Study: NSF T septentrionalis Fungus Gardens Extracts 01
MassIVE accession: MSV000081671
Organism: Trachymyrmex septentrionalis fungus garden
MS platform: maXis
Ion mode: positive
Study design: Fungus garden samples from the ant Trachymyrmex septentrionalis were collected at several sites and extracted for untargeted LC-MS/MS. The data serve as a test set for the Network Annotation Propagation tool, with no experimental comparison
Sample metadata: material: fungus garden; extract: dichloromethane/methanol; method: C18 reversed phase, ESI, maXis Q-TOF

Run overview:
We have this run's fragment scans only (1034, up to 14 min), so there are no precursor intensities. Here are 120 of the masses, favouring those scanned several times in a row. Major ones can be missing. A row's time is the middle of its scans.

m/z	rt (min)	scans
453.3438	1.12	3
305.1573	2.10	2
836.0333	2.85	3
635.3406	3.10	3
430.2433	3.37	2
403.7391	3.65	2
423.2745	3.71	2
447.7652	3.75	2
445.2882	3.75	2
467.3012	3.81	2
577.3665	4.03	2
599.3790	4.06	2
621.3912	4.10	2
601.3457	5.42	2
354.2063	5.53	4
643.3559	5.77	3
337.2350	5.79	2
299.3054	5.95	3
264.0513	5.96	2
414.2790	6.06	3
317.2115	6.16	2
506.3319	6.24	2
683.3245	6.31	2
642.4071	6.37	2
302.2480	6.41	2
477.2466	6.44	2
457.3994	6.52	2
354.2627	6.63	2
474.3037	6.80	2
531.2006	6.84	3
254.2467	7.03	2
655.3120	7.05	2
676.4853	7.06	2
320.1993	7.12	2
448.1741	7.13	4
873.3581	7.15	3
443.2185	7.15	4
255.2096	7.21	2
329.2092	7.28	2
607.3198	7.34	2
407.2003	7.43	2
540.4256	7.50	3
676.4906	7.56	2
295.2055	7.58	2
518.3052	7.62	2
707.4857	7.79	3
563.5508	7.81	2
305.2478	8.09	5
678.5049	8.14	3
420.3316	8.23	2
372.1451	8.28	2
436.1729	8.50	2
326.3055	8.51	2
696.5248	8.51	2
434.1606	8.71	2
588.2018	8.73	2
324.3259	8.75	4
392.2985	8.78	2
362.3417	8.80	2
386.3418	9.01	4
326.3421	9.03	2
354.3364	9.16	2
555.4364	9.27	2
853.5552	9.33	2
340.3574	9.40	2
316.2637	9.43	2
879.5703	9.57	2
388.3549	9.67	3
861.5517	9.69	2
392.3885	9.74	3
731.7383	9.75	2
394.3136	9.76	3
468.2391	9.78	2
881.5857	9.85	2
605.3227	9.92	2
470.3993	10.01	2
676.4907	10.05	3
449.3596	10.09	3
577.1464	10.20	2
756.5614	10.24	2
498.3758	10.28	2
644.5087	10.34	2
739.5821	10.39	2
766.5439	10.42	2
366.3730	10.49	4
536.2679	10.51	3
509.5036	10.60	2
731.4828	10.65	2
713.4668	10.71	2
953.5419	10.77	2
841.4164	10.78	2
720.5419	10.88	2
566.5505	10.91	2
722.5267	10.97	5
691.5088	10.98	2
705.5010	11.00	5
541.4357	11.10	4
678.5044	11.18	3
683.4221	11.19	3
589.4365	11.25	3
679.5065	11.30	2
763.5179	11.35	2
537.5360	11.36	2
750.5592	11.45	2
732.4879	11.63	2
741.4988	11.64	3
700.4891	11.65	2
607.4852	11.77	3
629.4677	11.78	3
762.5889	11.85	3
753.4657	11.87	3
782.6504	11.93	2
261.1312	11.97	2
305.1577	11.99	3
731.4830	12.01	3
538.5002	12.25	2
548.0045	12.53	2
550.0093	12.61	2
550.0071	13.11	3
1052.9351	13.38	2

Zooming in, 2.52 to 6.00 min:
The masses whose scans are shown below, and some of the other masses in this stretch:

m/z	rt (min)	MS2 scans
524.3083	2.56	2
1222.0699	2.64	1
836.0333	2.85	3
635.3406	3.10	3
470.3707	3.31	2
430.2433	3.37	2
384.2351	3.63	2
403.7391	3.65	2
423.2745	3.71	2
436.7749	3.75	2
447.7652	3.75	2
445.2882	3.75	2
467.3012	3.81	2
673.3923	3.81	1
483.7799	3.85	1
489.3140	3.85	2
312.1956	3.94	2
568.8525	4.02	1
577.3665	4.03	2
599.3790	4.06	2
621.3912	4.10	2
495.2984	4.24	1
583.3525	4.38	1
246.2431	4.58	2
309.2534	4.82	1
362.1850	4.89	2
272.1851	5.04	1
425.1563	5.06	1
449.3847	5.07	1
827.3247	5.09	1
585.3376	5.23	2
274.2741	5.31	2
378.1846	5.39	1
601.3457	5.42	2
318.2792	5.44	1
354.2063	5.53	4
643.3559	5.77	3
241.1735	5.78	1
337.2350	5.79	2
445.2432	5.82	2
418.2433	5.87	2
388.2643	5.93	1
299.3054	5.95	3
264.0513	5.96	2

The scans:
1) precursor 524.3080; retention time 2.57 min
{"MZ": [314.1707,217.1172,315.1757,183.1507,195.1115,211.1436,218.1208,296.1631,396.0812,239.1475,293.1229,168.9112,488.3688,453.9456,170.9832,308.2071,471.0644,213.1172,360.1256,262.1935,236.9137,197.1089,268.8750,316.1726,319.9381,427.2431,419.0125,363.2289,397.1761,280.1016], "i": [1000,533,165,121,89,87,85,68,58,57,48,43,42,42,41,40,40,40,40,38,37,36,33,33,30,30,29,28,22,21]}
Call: Ion C25H42N5O7+, likely [M+H]+ of C25H41N5O7; structure open.
Possible structures for C25H41N5O7 [M+H]+ (probability):
  CCC(C)C(NC(=O)C1CCCN1)C(=O)N1CCCC1C(=O)N1CCCC1C(=O)NC(C(=O)O)C(C)O (in silico) 16%
  CC(C)CC(NC(=O)C1CCCN1)C(=O)N1CCCC1C(=O)N1CCCC1C(=O)NC(C(=O)O)C(C)O (in silico) 8%
  other 76%
Annotated peaks:
  211.1436 = C11H19N2O2+
  217.1172 = C9H17N2O4+
  293.1229 = C13H17N4O4+
  314.1707 = C14H24N3O5+

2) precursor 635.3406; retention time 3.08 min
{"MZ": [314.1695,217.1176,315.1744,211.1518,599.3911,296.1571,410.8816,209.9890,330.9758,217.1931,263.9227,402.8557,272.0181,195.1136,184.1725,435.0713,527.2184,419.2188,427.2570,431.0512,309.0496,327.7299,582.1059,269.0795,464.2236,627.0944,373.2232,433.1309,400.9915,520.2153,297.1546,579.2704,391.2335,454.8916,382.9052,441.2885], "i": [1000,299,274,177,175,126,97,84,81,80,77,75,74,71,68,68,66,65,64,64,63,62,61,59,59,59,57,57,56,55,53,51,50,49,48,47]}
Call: Ion C30H47N6O9+, likely [M+H]+ of C30H46N6O9; structure open. A better scan would help confirm this.
Possible structures for C30H46N6O9 [M+H]+ (probability):
  CC(C)CC(NC(=O)C1CCCN1C(=O)C1CCC(=O)N1)C(=O)N1CCCC1C(=O)N1CCCC1C(=O)NC(C(=O)O)C(C)O (in silico) 11%
  other 89%
Annotated peaks:
  195.1136 = C10H15N2O2+
  217.1176 = C9H17N2O4+
  296.1571 = C9H22N5O6+
  309.0496 = C16H9N2O5+
  419.2188 = C22H31N2O6+

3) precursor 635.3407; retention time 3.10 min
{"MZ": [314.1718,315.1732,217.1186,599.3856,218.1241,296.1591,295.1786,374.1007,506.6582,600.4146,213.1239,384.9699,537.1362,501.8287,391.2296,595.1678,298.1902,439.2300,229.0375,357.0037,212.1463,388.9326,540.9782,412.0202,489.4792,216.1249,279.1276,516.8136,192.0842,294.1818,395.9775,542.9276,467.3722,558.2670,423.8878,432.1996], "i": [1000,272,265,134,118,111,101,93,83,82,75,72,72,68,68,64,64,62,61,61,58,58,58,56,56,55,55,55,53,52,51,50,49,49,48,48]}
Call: Ion C30H47N6O9+, likely [M+H]+ of C30H46N6O9; structure open. A better scan would help confirm this.
Possible structures for C30H46N6O9 [M+H]+ (probability):
  CC(C)CC(NC(=O)C1CCCN1C(=O)C1CCC(=O)N1)C(=O)N1CCCC1C(=O)N1CCCC1C(=O)NC(C(=O)O)C(C)O (in silico) 11%
  other 89%
Annotated peaks:
  213.1239 = C10H17N2O3+
  216.1249 = C11H14N5+
  294.1818 = C15H24N3O3+
  298.1902 = C18H24N3O+
  314.1718 = C14H24N3O5+
  391.2296 = C15H31N6O6+
  439.2300 = C19H31N6O6+

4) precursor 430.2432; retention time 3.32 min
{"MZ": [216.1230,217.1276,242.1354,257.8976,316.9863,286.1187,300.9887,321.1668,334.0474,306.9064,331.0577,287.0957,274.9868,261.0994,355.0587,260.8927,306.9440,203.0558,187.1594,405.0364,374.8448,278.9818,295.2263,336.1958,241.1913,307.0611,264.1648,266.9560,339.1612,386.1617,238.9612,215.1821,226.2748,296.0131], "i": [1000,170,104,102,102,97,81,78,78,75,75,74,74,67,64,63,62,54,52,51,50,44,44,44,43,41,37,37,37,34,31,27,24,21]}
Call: [M+H]+ of C21H35NO8; best candidate, uncertain: COC(=O)CCC(=O)OCCN1C(C)(C)CC(OC(=O)CCC(=O)OC)CC1(C)C. A better scan would help confirm this.
Possible structures for C21H35NO8 [M+H]+ (probability):
  COC(=O)CCC(=O)OCCN1C(C)(C)CC(OC(=O)CCC(=O)OC)CC1(C)C 61%
  other 39%
Annotated peaks:
  216.1230 = C10H18NO4+
  295.2263 = C18H31O3+

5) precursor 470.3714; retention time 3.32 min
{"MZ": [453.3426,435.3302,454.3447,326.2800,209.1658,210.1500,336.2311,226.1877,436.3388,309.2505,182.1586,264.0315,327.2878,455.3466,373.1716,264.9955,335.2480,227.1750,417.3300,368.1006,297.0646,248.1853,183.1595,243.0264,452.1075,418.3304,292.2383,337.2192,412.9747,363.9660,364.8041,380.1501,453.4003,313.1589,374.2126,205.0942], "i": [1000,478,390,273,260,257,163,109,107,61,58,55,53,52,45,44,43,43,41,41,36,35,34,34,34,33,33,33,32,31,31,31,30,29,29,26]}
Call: Best ion formula, uncertain: C24H48N5O4+. A better scan would help confirm this.

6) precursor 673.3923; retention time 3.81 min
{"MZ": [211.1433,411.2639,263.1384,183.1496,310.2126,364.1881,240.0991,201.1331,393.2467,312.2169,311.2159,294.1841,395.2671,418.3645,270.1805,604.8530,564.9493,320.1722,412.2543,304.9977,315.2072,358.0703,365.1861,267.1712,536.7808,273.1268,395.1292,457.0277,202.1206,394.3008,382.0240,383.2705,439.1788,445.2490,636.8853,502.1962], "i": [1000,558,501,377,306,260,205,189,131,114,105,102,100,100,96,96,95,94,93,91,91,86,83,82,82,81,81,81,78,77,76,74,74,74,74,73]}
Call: Best ion formula, uncertain: C34H53N6O8+.
Possible structures for C34H52N6O8 [M+H]+ (probability):
  CCC(C)C(NC(=O)C1CCCN1C(=O)C(N)C(C)C)C(=O)NC(C(=O)N1CCCC1C(=O)NC(Cc1ccccc1)C(=O)O)C(C)O (in silico) 13%
  other 87%
Annotated peaks:
  183.1496 = C10H19N2O+
  211.1433 = C11H19N2O2+
  240.0991 = C12H16O5+•
  263.1384 = C14H19N2O3+
  267.1712 = C14H23N2O3+
  270.1805 = C13H24N3O3+
  273.1268 = C20H17O+
  294.1841 = C20H24NO+
  310.2126 = C16H28N3O3+
  315.2072 = C19H27N2O2+
  320.1722 = C15H22N5O3+
  365.1861 = C22H25N2O3+
  383.2705 = C24H35N2O2+
  394.3008 = C17H40N5O5+
  395.1292 = C15H19N6O7+
  411.2639 = C25H35N2O3+
  412.2543 = C19H34N5O5+

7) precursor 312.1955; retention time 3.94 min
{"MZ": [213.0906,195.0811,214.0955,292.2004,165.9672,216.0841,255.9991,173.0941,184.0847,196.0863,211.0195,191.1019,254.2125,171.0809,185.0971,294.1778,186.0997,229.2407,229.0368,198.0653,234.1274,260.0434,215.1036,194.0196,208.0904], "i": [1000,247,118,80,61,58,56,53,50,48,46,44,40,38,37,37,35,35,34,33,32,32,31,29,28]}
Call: Best ion formula, uncertain: C20H26NO2+. A better scan would help confirm this.
Annotated peaks:
  195.0811 = C14H11O+
  213.0906 = C14H13O2+ loss of C6H13N

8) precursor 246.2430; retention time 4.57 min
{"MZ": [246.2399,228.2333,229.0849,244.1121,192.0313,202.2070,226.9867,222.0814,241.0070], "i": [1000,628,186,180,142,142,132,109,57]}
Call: Best ion formula, uncertain: C14H32NO2+. A better scan would help confirm this.

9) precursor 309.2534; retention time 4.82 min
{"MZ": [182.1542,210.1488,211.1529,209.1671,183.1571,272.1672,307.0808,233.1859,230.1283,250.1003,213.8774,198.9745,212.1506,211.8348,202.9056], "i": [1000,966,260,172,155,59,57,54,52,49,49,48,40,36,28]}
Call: Ion C18H33N2O2+, likely [M+H]+ of C18H32N2O2; structure open. A better scan would help confirm this.
Annotated peaks:
  182.1542 = C11H20NO+
  210.1488 = C12H20NO2+ loss of C6H13N

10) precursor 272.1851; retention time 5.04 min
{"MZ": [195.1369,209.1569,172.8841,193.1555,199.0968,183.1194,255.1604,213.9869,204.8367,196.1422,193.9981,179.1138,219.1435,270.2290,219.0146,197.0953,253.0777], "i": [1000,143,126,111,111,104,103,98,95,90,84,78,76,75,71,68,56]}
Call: Composition C14H26NO4+; not identified further.
Annotated peaks:
  195.1369 = C12H19O2+ loss of C2H7NO2
  199.0968 = C10H15O4+ loss of C4H11N

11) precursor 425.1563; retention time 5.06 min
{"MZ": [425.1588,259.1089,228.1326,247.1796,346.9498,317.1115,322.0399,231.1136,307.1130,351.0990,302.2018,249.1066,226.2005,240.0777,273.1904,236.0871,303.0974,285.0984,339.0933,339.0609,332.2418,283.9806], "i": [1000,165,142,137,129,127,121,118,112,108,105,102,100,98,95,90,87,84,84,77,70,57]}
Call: Best ion formula, uncertain: C22H26NaO7+. A better scan would help confirm this.

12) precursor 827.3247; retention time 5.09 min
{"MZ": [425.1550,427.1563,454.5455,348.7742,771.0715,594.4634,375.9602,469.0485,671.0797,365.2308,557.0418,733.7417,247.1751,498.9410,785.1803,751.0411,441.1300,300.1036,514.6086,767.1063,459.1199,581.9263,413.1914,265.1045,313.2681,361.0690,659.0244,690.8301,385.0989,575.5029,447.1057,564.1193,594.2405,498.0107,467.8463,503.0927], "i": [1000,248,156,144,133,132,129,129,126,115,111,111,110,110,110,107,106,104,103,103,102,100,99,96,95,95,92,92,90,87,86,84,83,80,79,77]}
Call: Best ion formula, uncertain: C44H52NaO14+.

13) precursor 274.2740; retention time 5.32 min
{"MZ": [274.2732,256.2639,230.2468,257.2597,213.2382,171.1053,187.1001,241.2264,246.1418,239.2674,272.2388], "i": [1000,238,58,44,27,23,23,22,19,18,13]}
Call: Composition C16H36NO2+; not identified further. A better scan would help confirm this.
Possible structures for C16H35NO2 [M+H]+ (probability):
  Lauryldiethanolamine, CCCCCCCCCCCCN(CCO)CCO 11%
  other 89%
Annotated peaks:
  230.2468 = C14H32NO+ loss of C2H4O
  256.2639 = C16H34NO+ loss of H2O
  274.2732 = precursor

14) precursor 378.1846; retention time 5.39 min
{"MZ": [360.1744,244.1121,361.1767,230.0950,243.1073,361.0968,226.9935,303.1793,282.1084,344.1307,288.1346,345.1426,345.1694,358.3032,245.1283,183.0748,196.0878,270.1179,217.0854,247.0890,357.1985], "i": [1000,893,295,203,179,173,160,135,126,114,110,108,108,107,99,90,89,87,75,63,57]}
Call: Best ion formula, uncertain: C27H24NO+. A better scan would help confirm this.
Annotated peaks:
  244.1121 = C18H14N+
  360.1744 = C27H22N+ loss of H2O

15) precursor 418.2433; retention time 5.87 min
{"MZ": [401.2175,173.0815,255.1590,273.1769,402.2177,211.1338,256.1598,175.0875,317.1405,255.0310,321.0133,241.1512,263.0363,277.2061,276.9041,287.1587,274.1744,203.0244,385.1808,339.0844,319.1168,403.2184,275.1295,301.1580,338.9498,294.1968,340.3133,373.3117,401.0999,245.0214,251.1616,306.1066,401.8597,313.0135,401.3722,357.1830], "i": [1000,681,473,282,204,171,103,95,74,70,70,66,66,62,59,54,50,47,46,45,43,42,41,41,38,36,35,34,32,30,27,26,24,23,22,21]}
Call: Best ion formula, uncertain: C20H36NO8+. A better scan would help confirm this.
Annotated peaks:
  173.0815 = C8H13O4+
  255.1590 = C14H23O4+
  401.2175 = C20H33O8+ loss of NH3

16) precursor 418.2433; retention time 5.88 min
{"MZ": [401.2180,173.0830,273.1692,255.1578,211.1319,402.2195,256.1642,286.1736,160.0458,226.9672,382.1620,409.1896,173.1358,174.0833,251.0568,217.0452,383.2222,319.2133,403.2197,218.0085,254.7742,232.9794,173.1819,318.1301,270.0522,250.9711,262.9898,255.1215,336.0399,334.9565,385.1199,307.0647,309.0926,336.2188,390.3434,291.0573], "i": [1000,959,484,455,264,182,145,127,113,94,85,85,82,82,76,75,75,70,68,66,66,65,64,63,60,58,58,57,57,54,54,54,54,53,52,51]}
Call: Composition C20H36NO8+; not identified further.
Annotated peaks:
  173.0830 = C11H11NO+•
  211.1319 = C12H19O3+
  255.1215 = C13H19O5+
  255.1578 = C14H23O4+
  273.1692 = C14H25O5+
  401.2180 = C20H33O8+ loss of NH3

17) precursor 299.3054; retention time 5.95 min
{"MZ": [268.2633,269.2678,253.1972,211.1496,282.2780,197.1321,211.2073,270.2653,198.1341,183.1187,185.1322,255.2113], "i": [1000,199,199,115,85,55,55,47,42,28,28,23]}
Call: Ion C18H39N2O+, likely [M+H]+ of C18H38N2O; structure open. A better scan would help confirm this.
Annotated peaks:
  268.2633 = C17H34NO+ loss of CH5N
  282.2780 = C18H36NO+ loss of NH3

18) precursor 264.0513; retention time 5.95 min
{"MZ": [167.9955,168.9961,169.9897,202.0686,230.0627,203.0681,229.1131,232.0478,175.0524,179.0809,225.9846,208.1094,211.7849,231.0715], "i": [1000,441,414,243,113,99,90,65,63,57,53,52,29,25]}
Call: Best ion formula, uncertain: C13H14NOS2+. A better scan would help confirm this. Some main peaks are unassigned, so the spectrum may be mixed.

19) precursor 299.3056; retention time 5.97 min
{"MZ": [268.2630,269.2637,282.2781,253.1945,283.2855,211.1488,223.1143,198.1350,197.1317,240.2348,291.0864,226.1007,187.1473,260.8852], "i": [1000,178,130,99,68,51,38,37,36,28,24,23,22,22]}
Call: Ion C18H39N2O+, likely [M+H]+ of C18H38N2O; structure open. A better scan would help confirm this.
Annotated peaks:
  268.2630 = C17H34NO+ loss of CH5N
  282.2781 = C18H36NO+ loss of NH3

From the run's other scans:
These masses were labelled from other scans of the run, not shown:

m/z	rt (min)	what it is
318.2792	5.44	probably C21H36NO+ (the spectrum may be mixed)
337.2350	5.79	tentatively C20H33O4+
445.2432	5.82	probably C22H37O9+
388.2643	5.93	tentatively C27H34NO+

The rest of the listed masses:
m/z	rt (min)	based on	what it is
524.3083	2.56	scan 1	probably C25H41N5O7 [M+H]+
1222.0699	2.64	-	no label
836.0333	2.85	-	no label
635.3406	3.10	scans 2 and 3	probably C30H46N6O9 [M+H]+
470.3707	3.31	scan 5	tentatively C24H48N5O4+
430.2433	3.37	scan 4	tentatively COC(=O)CCC(=O)OCCN1C(C)(C)CC(OC(=O)CCC(=O)OC)CC1(C)C, C21H35NO8 [M+H]+, usually a lab contaminant
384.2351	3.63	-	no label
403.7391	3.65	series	probably a PEG-type polymer or detergent, in a series with steps of C2H4O
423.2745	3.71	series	probably a PEG-type polymer or detergent, in a series with steps of C2H4O
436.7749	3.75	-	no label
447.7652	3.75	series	probably a PEG-type polymer or detergent, in a series with steps of C2H4O
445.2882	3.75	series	probably a PEG-type polymer or detergent, in a series with steps of C2H4O
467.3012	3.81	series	probably a PEG-type polymer or detergent, in a series with steps of C2H4O
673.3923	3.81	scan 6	tentatively C34H53N6O8+
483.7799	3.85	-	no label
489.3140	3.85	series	probably a PEG-type polymer or detergent, in a series with steps of C2H4O
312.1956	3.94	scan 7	tentatively C20H26NO2+
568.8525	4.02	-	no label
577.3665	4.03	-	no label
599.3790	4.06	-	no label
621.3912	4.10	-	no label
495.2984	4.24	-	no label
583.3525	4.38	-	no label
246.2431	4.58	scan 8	tentatively C14H32NO2+
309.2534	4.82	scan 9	probably C18H32N2O2 [M+H]+
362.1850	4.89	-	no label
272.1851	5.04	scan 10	C14H26NO4+
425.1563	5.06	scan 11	tentatively C22H26NaO7+
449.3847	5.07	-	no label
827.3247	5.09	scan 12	tentatively C44H52NaO14+
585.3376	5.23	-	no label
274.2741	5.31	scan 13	probably C16H36NO2+
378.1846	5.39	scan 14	tentatively C27H24NO+
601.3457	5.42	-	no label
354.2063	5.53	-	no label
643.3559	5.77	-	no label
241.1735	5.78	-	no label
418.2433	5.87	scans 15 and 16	tentatively C20H36NO8+
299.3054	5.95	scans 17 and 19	probably C18H38N2O [M+H]+
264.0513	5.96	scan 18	tentatively C13H14NOS2+ (the spectrum may be mixed)